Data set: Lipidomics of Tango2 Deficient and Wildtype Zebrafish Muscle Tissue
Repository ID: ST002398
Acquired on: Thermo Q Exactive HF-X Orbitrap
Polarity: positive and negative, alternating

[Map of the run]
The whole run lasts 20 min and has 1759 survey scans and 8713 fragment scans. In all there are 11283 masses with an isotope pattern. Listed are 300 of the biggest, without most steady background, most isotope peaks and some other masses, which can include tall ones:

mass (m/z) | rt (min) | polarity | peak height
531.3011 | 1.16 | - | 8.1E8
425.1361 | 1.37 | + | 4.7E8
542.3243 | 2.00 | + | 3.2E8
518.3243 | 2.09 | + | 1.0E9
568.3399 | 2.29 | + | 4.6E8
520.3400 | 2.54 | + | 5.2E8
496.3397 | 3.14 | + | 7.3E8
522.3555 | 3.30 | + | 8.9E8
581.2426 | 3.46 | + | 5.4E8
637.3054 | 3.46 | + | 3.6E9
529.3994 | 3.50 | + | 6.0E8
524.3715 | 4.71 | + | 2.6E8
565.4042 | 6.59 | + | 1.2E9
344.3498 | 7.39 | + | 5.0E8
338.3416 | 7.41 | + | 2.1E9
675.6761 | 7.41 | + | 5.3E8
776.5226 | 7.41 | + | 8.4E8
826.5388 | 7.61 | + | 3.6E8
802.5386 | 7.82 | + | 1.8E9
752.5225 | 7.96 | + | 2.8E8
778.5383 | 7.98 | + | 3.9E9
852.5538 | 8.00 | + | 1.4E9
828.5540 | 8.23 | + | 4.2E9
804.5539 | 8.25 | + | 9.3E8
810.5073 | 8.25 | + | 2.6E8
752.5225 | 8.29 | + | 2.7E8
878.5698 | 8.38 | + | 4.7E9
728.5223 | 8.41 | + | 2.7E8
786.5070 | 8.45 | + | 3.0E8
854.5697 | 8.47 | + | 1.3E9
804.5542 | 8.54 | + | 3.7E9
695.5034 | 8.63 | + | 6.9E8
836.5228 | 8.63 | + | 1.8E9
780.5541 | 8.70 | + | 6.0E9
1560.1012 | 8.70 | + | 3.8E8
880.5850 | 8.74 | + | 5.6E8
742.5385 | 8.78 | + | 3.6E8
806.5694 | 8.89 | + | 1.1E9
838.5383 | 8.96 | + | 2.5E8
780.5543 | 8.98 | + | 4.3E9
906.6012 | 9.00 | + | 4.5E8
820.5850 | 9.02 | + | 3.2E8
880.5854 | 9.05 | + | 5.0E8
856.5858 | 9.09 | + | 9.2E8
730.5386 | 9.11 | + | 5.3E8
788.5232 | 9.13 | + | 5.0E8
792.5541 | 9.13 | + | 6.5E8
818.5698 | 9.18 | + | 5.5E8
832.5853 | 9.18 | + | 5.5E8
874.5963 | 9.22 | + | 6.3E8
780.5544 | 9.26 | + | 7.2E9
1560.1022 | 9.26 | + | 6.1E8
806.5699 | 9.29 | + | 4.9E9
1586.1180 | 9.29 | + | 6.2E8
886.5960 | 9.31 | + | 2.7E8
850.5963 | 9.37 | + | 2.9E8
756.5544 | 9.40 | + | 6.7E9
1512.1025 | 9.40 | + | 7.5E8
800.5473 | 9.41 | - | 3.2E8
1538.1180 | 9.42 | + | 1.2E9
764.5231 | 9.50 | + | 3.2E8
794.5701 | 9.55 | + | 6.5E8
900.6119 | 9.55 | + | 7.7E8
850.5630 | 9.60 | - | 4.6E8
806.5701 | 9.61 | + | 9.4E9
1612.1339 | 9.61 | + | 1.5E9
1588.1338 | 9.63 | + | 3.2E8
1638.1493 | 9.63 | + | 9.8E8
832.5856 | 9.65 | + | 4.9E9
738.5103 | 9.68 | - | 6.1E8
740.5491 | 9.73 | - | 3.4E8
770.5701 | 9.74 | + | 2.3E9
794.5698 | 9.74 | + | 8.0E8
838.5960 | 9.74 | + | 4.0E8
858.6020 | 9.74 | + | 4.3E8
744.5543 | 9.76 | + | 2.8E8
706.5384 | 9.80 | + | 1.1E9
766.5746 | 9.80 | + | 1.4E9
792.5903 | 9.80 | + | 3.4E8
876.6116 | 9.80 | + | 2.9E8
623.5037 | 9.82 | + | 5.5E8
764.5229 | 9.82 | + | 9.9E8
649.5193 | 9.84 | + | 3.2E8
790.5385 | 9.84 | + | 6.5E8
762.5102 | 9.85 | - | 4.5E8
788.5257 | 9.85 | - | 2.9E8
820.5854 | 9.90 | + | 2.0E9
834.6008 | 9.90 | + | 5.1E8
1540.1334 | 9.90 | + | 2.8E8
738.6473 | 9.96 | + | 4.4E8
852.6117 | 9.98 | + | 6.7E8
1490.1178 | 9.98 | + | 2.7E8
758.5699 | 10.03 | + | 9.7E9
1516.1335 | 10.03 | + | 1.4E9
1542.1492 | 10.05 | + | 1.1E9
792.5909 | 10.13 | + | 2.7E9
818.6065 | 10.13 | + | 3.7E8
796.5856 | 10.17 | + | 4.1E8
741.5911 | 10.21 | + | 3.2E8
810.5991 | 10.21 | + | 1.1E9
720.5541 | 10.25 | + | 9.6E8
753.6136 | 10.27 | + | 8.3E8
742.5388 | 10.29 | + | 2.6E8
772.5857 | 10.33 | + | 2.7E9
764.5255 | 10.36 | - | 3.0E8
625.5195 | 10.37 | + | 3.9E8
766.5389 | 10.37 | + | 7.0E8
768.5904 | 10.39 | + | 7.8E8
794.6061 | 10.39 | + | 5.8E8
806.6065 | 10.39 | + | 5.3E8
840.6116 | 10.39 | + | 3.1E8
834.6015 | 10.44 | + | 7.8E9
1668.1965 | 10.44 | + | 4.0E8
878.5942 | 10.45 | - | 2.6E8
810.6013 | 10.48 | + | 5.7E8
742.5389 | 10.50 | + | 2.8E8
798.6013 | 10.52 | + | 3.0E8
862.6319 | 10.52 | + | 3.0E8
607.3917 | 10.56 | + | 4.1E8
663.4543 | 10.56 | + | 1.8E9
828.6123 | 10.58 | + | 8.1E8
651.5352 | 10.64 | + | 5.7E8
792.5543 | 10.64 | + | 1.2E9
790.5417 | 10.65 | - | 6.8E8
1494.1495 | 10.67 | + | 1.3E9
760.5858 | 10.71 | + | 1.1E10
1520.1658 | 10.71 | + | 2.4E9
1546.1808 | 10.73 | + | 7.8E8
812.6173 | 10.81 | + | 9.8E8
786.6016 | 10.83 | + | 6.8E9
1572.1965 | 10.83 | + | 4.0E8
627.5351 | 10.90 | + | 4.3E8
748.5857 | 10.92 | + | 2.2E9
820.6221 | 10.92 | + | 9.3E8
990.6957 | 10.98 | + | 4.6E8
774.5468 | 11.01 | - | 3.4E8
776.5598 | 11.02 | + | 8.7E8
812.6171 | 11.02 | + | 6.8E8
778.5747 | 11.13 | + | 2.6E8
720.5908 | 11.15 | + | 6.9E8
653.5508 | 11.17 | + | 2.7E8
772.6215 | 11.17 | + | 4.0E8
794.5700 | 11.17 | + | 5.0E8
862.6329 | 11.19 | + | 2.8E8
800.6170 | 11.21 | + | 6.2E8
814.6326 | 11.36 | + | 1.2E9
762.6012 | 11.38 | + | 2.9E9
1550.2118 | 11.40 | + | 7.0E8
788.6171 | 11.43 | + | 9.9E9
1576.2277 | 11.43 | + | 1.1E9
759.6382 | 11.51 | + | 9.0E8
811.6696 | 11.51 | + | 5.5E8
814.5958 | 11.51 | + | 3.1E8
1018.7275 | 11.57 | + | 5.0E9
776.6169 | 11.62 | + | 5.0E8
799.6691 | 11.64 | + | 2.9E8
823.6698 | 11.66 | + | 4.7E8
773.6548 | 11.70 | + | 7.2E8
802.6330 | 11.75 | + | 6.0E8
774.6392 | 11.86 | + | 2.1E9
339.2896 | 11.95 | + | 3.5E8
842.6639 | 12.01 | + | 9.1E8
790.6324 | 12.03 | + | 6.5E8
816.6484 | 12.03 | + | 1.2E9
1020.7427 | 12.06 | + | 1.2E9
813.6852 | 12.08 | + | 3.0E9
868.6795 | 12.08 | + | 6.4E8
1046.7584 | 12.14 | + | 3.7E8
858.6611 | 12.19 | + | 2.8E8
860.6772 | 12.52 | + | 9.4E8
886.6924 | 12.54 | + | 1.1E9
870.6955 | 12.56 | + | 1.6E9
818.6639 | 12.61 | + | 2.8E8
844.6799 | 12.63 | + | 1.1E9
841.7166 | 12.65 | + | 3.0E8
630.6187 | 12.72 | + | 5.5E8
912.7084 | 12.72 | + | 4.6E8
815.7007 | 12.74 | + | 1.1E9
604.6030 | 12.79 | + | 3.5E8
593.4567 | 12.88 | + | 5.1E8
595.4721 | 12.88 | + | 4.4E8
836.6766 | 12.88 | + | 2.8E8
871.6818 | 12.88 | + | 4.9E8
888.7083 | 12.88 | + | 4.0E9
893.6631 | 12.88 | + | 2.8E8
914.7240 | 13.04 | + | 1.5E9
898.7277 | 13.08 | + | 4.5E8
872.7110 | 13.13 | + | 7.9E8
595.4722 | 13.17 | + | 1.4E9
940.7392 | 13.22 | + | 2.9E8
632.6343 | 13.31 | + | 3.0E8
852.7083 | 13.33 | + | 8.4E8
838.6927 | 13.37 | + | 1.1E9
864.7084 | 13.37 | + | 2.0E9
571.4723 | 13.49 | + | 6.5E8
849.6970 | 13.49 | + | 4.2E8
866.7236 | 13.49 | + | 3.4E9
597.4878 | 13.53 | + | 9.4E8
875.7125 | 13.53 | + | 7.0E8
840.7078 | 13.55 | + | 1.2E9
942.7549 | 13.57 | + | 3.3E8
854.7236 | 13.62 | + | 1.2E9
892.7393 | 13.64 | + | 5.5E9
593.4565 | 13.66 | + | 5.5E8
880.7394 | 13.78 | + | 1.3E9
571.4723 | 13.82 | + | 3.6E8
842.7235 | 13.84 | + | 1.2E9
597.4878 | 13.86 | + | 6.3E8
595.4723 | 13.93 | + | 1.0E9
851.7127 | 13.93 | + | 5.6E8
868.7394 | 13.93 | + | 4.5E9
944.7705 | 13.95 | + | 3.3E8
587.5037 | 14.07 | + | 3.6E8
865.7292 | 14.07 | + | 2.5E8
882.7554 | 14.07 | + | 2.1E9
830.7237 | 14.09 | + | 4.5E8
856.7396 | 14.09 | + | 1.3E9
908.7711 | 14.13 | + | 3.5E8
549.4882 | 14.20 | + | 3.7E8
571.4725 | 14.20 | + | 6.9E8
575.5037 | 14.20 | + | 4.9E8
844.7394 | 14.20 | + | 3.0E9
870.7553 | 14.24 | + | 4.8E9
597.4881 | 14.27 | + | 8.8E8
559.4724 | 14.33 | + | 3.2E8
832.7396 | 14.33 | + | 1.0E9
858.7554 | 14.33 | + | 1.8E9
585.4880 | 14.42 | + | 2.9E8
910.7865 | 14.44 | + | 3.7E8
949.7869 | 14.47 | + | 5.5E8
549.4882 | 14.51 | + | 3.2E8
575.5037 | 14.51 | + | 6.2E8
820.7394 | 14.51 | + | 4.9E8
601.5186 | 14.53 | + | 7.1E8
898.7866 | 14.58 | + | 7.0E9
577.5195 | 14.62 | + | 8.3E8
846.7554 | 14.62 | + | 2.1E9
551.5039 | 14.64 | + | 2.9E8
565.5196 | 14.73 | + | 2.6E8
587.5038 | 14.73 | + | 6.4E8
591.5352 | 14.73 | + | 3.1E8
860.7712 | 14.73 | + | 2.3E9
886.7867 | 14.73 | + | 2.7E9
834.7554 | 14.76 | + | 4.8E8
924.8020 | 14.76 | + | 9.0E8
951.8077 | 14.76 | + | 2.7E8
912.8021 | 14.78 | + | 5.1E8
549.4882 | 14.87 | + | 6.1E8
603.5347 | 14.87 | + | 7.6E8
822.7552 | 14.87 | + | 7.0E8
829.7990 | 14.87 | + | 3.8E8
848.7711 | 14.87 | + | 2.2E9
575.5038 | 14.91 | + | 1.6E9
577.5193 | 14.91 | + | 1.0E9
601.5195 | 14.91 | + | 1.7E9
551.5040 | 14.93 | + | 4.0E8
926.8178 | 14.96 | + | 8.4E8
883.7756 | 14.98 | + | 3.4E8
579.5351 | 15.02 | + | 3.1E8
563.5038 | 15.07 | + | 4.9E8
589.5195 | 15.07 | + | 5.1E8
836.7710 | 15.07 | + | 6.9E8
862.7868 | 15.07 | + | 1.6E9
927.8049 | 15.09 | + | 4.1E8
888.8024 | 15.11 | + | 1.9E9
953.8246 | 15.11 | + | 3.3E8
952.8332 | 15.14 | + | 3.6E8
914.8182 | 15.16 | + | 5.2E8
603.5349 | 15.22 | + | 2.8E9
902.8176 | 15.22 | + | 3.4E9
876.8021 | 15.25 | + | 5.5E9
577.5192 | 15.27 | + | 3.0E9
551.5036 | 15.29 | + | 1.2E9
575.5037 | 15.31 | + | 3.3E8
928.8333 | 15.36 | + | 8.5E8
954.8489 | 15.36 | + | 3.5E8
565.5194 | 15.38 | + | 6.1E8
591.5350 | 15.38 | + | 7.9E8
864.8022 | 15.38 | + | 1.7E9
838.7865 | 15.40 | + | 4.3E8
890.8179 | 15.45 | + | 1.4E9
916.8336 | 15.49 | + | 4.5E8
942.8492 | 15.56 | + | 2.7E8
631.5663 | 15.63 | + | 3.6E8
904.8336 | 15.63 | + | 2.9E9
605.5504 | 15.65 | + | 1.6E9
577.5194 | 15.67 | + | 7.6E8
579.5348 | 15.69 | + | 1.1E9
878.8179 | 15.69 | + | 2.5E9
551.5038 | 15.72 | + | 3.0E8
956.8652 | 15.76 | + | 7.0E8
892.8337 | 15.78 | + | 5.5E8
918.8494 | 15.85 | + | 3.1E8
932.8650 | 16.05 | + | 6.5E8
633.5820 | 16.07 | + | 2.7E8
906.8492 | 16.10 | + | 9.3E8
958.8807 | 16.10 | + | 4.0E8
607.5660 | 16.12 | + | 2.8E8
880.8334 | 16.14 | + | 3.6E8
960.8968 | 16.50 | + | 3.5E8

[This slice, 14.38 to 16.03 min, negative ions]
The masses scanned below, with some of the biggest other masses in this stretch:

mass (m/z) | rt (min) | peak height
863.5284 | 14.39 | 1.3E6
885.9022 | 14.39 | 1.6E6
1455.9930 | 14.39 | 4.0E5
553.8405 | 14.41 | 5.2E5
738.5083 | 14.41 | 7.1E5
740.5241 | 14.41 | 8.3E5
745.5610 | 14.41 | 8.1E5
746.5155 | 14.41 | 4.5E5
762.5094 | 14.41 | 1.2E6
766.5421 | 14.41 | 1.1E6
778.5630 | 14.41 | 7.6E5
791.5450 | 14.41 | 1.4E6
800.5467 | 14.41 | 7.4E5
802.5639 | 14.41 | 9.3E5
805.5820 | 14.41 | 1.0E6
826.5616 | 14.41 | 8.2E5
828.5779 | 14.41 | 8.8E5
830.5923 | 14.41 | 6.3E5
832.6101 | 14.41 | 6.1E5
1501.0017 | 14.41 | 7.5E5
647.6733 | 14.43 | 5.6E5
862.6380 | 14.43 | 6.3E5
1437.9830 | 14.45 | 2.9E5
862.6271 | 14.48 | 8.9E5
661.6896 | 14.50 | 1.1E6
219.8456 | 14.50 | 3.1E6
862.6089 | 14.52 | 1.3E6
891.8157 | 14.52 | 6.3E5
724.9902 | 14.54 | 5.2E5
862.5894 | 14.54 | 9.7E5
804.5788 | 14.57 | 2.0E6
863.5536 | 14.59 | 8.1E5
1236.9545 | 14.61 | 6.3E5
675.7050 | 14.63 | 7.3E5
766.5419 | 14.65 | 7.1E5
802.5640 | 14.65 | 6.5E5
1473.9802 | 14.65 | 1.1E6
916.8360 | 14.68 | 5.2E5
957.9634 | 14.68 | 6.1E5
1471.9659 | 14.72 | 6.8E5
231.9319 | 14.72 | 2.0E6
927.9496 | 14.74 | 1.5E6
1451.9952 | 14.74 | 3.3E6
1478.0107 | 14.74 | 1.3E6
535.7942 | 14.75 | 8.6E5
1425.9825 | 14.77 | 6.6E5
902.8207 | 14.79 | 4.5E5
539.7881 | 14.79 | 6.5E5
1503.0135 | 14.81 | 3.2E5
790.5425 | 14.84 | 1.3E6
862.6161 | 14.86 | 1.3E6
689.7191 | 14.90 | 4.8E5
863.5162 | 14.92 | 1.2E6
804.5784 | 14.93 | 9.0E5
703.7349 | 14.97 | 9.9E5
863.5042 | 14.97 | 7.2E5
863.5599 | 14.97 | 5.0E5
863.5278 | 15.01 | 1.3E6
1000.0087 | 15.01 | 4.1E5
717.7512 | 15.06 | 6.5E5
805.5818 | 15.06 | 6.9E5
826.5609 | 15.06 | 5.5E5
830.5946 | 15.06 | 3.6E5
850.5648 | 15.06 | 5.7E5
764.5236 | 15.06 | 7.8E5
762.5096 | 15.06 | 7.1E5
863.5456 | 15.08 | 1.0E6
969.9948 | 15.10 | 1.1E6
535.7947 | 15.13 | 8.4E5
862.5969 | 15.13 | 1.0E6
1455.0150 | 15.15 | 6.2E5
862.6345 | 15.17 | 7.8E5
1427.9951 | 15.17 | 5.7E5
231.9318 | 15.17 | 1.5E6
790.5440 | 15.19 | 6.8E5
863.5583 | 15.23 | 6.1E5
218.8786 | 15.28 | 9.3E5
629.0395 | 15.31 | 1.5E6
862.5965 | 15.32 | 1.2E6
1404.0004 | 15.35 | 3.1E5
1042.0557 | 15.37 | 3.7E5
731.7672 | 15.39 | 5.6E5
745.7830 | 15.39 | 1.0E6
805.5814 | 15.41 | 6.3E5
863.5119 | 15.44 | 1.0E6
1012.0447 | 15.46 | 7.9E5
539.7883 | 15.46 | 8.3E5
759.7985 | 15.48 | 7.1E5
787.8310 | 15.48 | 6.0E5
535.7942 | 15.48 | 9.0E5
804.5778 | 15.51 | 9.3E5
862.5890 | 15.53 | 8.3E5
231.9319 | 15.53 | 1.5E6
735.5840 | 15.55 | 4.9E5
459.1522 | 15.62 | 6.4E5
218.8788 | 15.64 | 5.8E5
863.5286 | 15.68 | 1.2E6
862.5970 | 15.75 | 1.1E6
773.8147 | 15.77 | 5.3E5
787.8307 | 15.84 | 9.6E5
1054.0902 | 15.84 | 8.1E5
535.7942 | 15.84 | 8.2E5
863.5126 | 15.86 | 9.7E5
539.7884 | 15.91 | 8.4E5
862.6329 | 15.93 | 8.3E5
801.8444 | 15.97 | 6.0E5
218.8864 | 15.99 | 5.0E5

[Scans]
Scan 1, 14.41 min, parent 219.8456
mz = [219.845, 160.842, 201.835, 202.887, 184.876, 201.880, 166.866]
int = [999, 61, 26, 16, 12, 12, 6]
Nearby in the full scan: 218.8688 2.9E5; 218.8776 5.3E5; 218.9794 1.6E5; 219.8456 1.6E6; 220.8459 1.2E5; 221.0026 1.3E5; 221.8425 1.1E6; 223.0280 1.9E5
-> Likely inorganic or metal-containing ion. Estimated probability 0.80.

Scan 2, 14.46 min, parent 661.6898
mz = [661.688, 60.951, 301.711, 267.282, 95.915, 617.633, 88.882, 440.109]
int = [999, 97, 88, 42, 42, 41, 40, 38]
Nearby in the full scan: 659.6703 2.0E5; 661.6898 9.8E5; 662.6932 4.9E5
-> Likely inorganic or metal-containing ion. Estimated probability 0.65.

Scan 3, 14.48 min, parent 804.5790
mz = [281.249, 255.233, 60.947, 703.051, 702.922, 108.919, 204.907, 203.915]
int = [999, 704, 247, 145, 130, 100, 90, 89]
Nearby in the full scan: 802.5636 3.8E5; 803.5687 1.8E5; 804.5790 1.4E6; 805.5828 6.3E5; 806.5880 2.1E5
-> Ion formula probably C43H83NO10P-. A better scan would help confirm this. Estimated probability 0.90.
Peaks: 255.233 C16H31O2-; 281.249 C18H33O2-

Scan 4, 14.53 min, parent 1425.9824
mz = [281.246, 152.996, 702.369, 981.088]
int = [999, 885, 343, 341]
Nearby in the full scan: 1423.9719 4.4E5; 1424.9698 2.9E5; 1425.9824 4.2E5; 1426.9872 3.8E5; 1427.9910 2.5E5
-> Ion formula probably C79H143O17P2-.

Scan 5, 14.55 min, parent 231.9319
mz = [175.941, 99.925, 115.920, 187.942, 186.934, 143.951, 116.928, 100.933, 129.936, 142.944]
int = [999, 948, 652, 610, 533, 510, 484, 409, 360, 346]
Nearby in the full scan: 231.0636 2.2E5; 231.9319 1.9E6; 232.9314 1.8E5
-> Likely inorganic or metal-containing ion. Estimated probability 0.80.

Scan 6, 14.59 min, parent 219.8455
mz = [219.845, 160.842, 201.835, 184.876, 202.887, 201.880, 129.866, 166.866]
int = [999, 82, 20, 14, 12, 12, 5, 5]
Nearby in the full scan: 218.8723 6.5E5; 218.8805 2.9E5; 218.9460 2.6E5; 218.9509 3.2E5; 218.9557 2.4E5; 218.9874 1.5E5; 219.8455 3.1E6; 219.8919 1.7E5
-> Likely inorganic or metal-containing ion. Estimated probability 0.80.

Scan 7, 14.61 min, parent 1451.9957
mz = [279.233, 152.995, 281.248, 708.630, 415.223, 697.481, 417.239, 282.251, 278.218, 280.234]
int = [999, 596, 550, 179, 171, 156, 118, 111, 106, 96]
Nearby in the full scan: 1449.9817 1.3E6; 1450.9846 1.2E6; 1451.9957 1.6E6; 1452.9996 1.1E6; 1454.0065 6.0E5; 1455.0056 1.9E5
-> Ion formula probably C81H145O17P2-.

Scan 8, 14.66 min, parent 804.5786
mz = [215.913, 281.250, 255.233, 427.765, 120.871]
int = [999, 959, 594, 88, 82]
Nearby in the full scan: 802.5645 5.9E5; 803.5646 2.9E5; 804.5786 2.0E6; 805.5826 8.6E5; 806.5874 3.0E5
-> The ion is C43H83NO10P-. Estimated probability 0.92. Likely class: Glycerophospholipids.
Peaks: 255.233 C16H31O2-; 281.250 C18H33O2-

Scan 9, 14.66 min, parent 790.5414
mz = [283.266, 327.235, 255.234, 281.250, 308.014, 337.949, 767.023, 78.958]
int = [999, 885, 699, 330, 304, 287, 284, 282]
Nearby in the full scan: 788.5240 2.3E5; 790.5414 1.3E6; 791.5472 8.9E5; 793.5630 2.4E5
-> Probably PE 40:6, C45H78NO8P, as [M-H]-. Estimated probability 0.81.
Peaks: 255.234 C16H31O2-; 281.250 C18H33O2-; 283.266 C18H35O2-; 327.235 C22H31O2-

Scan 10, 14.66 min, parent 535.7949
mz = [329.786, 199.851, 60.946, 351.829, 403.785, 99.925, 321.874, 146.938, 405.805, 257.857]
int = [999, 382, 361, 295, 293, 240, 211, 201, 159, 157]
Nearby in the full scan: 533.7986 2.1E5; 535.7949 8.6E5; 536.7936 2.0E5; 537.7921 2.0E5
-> Likely inorganic or metal-containing ion. Estimated probability 0.80.

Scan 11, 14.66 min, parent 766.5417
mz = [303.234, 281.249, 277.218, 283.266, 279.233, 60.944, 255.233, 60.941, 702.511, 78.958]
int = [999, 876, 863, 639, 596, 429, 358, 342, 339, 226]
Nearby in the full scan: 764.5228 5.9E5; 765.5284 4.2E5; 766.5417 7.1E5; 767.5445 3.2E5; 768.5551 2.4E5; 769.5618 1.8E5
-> C43H77NO8P-; most likely C43H78NO8P as [M-H]-. No structure assigned. Estimated probability 0.92. Likely class: Glycerophospholipids.
Possible structures for C43H78NO8P [M-H]- (probability): CCC=CCC=CCC=CCCCCCCCC(=O)OCC(COP(=O)(O)OCCN(C)C)OC(=O)CCCCCCCCCC=CCCCCCC: 0.13; something else: 0.87
Peaks: 277.218 C18H29O2-; 279.233 C18H31O2-; 281.249 C18H33O2-; 283.266 C18H35O2-; 303.234 C20H31O2-; 702.511 C38H73NO8P- loss of C5H4

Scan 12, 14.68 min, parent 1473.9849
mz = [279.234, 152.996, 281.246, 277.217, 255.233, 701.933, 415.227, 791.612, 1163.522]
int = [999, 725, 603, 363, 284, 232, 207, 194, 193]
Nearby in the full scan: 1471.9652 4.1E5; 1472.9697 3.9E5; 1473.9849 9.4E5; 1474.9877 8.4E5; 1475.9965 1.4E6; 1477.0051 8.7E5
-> C83H143O17P2-; most likely C83H144O17P2 as [M-H]-. No structure assigned. Estimated probability 0.71.
Peaks: 152.996 C3H6O5P-; 279.234 C18H31O2-; 415.227 C21H36O6P-

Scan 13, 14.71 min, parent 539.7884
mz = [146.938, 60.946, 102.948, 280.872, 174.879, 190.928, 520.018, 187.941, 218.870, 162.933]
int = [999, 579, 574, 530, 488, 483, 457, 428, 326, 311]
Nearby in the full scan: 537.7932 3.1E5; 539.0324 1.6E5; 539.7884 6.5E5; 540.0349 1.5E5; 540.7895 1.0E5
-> Likely inorganic or metal-containing ion. Estimated probability 0.80.

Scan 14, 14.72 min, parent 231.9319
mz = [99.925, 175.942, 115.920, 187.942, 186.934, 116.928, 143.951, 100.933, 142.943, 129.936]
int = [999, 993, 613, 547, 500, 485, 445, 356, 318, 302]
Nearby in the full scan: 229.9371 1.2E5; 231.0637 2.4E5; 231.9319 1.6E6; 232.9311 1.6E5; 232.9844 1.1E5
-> Likely inorganic or metal-containing ion. Estimated probability 0.80.

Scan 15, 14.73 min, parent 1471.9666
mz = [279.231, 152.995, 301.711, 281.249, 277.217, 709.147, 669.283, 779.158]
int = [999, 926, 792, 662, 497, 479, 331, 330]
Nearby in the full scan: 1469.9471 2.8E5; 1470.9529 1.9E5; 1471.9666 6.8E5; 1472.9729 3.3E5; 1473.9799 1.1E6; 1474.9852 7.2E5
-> C81H142NaO17P2-; most likely C81H144O17P2 as [M+Na-2H]-. No structure assigned. This ion alone may not settle the call. Estimated probability 0.72.
Peaks: 279.231 C16H32NaO2-; 281.249 C18H33O2-

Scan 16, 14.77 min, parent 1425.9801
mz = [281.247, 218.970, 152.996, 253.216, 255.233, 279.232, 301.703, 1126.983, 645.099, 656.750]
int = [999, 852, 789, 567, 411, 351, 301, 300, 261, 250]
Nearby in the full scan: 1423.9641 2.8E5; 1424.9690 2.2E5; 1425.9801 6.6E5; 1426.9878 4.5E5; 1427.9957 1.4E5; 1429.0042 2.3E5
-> Ion formula probably C79H143O17P2-.

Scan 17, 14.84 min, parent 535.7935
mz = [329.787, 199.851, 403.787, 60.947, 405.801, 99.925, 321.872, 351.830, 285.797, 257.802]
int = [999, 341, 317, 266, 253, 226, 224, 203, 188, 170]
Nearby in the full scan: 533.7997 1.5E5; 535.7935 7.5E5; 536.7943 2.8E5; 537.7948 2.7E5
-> Likely inorganic or metal-containing ion. Estimated probability 0.80.

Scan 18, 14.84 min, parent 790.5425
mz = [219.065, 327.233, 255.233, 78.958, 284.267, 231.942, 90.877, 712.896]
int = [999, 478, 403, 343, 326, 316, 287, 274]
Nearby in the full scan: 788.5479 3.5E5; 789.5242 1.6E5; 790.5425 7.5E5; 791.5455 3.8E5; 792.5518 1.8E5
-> The ion is C45H77NO8P-. Estimated probability 0.93. Likely class: Glycerophospholipids. A better scan would help confirm this.
Peaks: 219.065 C5H16O7P-; 255.233 C16H31O2-

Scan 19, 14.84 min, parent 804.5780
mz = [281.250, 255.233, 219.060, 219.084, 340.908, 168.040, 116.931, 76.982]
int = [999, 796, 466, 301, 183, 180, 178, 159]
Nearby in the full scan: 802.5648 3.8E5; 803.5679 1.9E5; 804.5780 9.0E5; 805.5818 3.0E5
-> Ion formula probably C43H83NO10P-. Estimated probability 0.61.
Peaks: 255.233 C16H31O2-; 281.250 C18H33O2-

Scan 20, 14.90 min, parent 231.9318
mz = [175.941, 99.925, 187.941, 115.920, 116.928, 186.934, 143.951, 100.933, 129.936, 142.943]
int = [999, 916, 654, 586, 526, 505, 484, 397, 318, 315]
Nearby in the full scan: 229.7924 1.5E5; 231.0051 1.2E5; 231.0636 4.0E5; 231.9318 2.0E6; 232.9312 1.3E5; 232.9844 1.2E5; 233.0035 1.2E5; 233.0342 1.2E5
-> Likely inorganic or metal-containing ion. Estimated probability 0.80.

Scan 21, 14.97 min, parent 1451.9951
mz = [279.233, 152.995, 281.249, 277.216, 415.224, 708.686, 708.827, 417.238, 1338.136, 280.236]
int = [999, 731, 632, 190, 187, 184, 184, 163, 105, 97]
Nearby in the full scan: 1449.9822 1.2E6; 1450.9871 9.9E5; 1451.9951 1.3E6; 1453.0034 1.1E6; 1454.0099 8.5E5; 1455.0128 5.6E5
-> Ion formula probably C81H143O17P2-. The selected precursor is its M+2 isotope peak.

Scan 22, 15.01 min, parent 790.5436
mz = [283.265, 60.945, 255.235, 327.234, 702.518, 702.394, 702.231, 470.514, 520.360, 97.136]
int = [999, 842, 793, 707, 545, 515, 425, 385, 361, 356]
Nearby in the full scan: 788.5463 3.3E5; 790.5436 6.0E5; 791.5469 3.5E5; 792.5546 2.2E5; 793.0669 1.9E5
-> Ion formula probably C45H77NO8P-. A better scan would help confirm this.

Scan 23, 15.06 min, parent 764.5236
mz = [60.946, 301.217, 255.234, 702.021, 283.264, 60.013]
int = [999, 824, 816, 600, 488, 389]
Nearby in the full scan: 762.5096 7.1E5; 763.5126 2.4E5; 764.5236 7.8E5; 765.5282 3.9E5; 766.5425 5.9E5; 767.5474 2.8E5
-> Ion formula probably C43H75NO8P-.

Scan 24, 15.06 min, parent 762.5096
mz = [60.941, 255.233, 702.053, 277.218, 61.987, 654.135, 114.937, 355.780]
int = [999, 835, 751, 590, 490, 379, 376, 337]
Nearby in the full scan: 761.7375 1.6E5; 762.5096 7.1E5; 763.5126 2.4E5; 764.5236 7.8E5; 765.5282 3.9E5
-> Ion formula probably C43H73NO8P-. Much of the strong signal is not assigned to this ion.

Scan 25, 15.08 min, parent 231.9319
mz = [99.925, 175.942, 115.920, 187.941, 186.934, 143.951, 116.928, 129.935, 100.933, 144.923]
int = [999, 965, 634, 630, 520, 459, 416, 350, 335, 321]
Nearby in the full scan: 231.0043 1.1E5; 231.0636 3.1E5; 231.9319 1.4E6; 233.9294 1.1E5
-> Likely inorganic or metal-containing ion. Estimated probability 0.80.

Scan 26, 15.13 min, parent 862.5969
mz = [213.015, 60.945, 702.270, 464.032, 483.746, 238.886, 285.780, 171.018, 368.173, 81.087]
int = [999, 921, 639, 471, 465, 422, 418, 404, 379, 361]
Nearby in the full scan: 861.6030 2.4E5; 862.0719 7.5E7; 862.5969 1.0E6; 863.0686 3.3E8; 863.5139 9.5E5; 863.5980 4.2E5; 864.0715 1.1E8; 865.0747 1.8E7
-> Ion formula probably C49H85NO9P-. The spectrum may be mixed.

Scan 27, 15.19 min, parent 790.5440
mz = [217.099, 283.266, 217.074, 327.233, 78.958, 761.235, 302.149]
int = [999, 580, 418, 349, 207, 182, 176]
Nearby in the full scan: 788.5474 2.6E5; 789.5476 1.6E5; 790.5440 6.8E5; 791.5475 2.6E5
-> Ion formula probably C45H77NO8P-. A better scan would help confirm this.

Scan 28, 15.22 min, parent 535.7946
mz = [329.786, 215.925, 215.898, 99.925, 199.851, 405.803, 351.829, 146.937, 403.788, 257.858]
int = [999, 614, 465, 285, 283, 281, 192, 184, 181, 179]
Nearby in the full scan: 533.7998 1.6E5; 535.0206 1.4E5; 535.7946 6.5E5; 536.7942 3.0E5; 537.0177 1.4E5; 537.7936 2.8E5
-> Likely inorganic or metal-containing ion. Estimated probability 0.80.

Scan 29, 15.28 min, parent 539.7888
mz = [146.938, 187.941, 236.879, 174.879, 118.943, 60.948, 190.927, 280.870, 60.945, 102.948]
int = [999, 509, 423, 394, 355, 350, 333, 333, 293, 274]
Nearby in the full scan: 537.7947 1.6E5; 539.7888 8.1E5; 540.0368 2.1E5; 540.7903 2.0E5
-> Likely inorganic or metal-containing ion. Estimated probability 0.80.

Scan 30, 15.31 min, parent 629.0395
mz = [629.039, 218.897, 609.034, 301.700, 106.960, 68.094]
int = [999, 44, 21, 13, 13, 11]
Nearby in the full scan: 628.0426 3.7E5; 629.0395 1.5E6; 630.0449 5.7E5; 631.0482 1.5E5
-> Likely inorganic or metal-containing ion. Estimated probability 0.65.

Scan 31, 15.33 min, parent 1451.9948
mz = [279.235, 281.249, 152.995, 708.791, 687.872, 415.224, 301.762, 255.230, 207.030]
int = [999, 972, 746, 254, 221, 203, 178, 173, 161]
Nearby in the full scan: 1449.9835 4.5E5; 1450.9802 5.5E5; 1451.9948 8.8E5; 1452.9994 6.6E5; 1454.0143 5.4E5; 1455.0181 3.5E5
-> Ion formula probably C81H145O17P2-. Estimated probability 0.73. Likely class: Glycerophospholipids.
Peaks: 279.235 C18H31O2-; 281.249 C18H33O2-

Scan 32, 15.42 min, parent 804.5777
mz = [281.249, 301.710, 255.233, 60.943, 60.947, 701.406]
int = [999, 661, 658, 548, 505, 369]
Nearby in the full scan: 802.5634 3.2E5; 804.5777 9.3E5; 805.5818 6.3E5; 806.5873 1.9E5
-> C43H83NO10P-; most likely C42H82NO8P as [M+HCOO]-. No structure assigned. Much of the strong signal is not assigned to this ion.

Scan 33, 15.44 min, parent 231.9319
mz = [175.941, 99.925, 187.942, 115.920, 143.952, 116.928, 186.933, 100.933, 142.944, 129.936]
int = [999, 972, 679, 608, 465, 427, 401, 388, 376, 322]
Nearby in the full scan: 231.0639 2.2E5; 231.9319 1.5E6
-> Likely inorganic or metal-containing ion. Estimated probability 0.80.

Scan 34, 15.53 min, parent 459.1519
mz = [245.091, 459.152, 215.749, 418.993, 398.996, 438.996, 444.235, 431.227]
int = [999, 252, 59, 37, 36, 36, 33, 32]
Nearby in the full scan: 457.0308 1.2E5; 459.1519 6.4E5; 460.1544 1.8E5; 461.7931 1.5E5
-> Formula candidates: C21H23N4O8- 0.17. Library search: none.

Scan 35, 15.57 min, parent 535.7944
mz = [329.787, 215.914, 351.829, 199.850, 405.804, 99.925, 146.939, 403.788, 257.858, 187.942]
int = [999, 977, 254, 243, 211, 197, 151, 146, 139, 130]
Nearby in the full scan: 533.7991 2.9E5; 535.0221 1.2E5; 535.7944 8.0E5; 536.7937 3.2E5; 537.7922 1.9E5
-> Likely inorganic or metal-containing ion. Estimated probability 0.80.

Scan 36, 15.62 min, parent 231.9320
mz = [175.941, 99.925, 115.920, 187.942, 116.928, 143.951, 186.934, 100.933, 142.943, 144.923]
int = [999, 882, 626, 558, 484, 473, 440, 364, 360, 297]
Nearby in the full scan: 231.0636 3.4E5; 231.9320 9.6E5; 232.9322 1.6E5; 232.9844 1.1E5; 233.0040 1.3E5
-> Likely inorganic or metal-containing ion. Estimated probability 0.80.

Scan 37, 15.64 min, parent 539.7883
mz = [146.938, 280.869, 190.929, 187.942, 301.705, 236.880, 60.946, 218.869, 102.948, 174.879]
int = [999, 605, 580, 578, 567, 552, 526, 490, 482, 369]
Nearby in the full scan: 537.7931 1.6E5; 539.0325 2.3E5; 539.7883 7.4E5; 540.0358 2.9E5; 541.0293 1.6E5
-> Likely inorganic or metal-containing ion. Estimated probability 0.80.

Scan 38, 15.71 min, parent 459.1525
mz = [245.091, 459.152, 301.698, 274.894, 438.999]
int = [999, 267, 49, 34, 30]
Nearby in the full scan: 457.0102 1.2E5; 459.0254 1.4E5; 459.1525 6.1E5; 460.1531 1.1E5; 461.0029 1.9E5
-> Formula candidates: C21H23N4O8- 0.23. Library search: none.

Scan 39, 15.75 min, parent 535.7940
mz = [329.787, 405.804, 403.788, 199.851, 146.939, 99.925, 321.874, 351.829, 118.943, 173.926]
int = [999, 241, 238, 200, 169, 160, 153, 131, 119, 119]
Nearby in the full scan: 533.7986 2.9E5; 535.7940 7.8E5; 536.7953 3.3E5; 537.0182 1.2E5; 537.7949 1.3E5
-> Likely inorganic or metal-containing ion. Estimated probability 0.80.

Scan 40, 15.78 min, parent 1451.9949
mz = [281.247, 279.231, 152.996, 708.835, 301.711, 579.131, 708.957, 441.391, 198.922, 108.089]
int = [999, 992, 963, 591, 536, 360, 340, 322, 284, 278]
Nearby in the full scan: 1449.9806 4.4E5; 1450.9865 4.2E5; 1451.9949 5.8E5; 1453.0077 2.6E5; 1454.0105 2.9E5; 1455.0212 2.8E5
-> Ion formula probably C81H145O17P2-. A better scan would help confirm this.

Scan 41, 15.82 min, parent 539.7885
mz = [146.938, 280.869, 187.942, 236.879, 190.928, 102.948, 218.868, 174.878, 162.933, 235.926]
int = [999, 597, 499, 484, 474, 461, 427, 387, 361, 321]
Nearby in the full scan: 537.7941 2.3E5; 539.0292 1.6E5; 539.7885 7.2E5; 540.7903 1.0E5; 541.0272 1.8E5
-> Likely inorganic or metal-containing ion. Estimated probability 0.80.

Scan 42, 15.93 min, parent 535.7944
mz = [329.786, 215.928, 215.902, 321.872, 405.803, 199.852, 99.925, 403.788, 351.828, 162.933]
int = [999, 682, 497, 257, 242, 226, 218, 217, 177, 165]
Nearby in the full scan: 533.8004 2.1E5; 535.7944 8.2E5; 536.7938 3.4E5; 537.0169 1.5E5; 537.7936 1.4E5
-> Likely inorganic or metal-containing ion. Estimated probability 0.80.

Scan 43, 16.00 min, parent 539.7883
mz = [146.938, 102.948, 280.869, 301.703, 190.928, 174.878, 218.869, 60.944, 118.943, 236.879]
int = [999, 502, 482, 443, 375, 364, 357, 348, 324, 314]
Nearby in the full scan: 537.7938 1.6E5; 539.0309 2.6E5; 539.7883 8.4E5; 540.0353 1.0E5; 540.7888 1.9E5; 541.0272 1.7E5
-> Likely inorganic or metal-containing ion. Estimated probability 0.80.

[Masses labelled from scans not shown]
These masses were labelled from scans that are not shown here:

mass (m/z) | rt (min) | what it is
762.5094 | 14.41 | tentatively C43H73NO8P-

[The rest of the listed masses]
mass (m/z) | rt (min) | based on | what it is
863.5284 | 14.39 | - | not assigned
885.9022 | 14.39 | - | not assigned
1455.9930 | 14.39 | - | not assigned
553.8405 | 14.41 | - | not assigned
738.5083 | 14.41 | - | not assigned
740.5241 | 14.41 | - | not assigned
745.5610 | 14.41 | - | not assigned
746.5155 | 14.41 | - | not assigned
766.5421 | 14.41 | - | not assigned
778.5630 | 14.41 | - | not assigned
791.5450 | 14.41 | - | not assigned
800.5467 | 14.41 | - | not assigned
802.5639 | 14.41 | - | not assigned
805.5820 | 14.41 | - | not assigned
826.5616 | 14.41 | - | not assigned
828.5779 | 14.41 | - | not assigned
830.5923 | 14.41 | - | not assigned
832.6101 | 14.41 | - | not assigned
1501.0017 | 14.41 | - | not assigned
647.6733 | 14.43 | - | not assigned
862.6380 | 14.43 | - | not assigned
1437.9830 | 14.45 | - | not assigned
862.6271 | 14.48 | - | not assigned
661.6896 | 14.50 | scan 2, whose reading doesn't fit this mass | not assigned
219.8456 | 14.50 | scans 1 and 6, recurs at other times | probably an inorganic or metal-containing ion (perhaps background, or a peak's tail)
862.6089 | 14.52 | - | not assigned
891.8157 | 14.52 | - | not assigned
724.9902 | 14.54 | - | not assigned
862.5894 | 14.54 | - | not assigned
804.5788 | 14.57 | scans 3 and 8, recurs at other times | tentatively C43H83NO10P- (perhaps background, or a peak's tail)
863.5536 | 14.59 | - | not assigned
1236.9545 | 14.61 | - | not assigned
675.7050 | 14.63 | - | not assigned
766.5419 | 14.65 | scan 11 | probably C43H78NO8P [M-H]-
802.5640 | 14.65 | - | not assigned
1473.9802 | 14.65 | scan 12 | probably C83H144O17P2 [M-H]-
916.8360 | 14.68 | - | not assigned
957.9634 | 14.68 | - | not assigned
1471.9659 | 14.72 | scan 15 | probably C81H144O17P2 [M+Na-2H]-
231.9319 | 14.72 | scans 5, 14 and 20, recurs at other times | probably an inorganic or metal-containing ion (perhaps background, or a peak's tail)
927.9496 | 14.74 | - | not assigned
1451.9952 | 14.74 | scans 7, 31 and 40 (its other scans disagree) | tentatively C81H145O17P2-
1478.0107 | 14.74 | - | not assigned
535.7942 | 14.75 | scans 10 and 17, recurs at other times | probably an inorganic or metal-containing ion (perhaps background, or a peak's tail)
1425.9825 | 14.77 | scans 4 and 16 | tentatively C79H143O17P2-
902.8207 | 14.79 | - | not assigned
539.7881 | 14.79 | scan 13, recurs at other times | probably an inorganic or metal-containing ion (perhaps background, or a peak's tail)
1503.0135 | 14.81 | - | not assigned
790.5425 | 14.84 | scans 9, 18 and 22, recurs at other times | likely PE 40:6, C45H78NO8P [M-H]- (perhaps background, or a peak's tail)
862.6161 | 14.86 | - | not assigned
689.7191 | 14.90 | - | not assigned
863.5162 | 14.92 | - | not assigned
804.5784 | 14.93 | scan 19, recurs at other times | tentatively C43H83NO10P- (perhaps background, or a peak's tail)
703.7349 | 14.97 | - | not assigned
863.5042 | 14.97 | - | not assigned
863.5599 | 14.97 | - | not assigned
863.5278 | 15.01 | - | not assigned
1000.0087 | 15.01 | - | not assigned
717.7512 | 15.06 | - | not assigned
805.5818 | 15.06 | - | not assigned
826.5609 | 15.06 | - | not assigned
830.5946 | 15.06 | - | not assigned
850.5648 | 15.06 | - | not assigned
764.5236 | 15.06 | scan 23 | tentatively C43H75NO8P-
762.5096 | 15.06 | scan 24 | tentatively C43H73NO8P- (the spectrum may be mixed)
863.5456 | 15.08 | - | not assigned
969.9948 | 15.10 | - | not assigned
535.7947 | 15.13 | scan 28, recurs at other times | probably an inorganic or metal-containing ion (perhaps background, or a peak's tail)
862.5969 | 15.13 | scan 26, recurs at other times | tentatively C49H85NO9P- (the spectrum may be mixed) (perhaps background, or a peak's tail)
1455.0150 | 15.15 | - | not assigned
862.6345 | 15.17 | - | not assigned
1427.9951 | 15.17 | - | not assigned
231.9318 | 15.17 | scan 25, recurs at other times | probably an inorganic or metal-containing ion (perhaps background, or a peak's tail)
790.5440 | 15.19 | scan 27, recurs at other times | tentatively C45H77NO8P- (perhaps background, or a peak's tail)
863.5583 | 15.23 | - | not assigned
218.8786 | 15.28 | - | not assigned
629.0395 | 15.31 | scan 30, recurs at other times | probably an inorganic or metal-containing ion (perhaps background, or a peak's tail)
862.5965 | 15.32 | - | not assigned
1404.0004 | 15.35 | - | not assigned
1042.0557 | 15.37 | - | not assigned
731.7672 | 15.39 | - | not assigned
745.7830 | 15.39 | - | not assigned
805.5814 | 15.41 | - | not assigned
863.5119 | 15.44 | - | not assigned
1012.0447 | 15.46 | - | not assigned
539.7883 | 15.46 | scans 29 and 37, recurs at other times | probably an inorganic or metal-containing ion (perhaps background, or a peak's tail)
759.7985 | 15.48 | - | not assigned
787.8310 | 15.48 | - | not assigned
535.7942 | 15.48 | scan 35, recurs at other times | probably an inorganic or metal-containing ion (perhaps background, or a peak's tail)
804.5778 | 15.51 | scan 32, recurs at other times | probably C42H82NO8P [M+HCOO]- (the spectrum may be mixed) (perhaps background, or a peak's tail)
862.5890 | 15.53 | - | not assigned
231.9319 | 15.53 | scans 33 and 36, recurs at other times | probably an inorganic or metal-containing ion (perhaps background, or a peak's tail)
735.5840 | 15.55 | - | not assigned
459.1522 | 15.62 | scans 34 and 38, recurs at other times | not assigned (perhaps background, or a peak's tail)
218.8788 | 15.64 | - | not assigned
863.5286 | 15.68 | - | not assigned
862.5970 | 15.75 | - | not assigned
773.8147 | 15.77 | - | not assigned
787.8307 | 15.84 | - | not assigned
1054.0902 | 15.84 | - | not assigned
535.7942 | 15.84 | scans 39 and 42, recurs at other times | probably an inorganic or metal-containing ion (perhaps background, or a peak's tail)
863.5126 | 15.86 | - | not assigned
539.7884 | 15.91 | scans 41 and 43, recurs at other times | probably an inorganic or metal-containing ion (perhaps background, or a peak's tail)
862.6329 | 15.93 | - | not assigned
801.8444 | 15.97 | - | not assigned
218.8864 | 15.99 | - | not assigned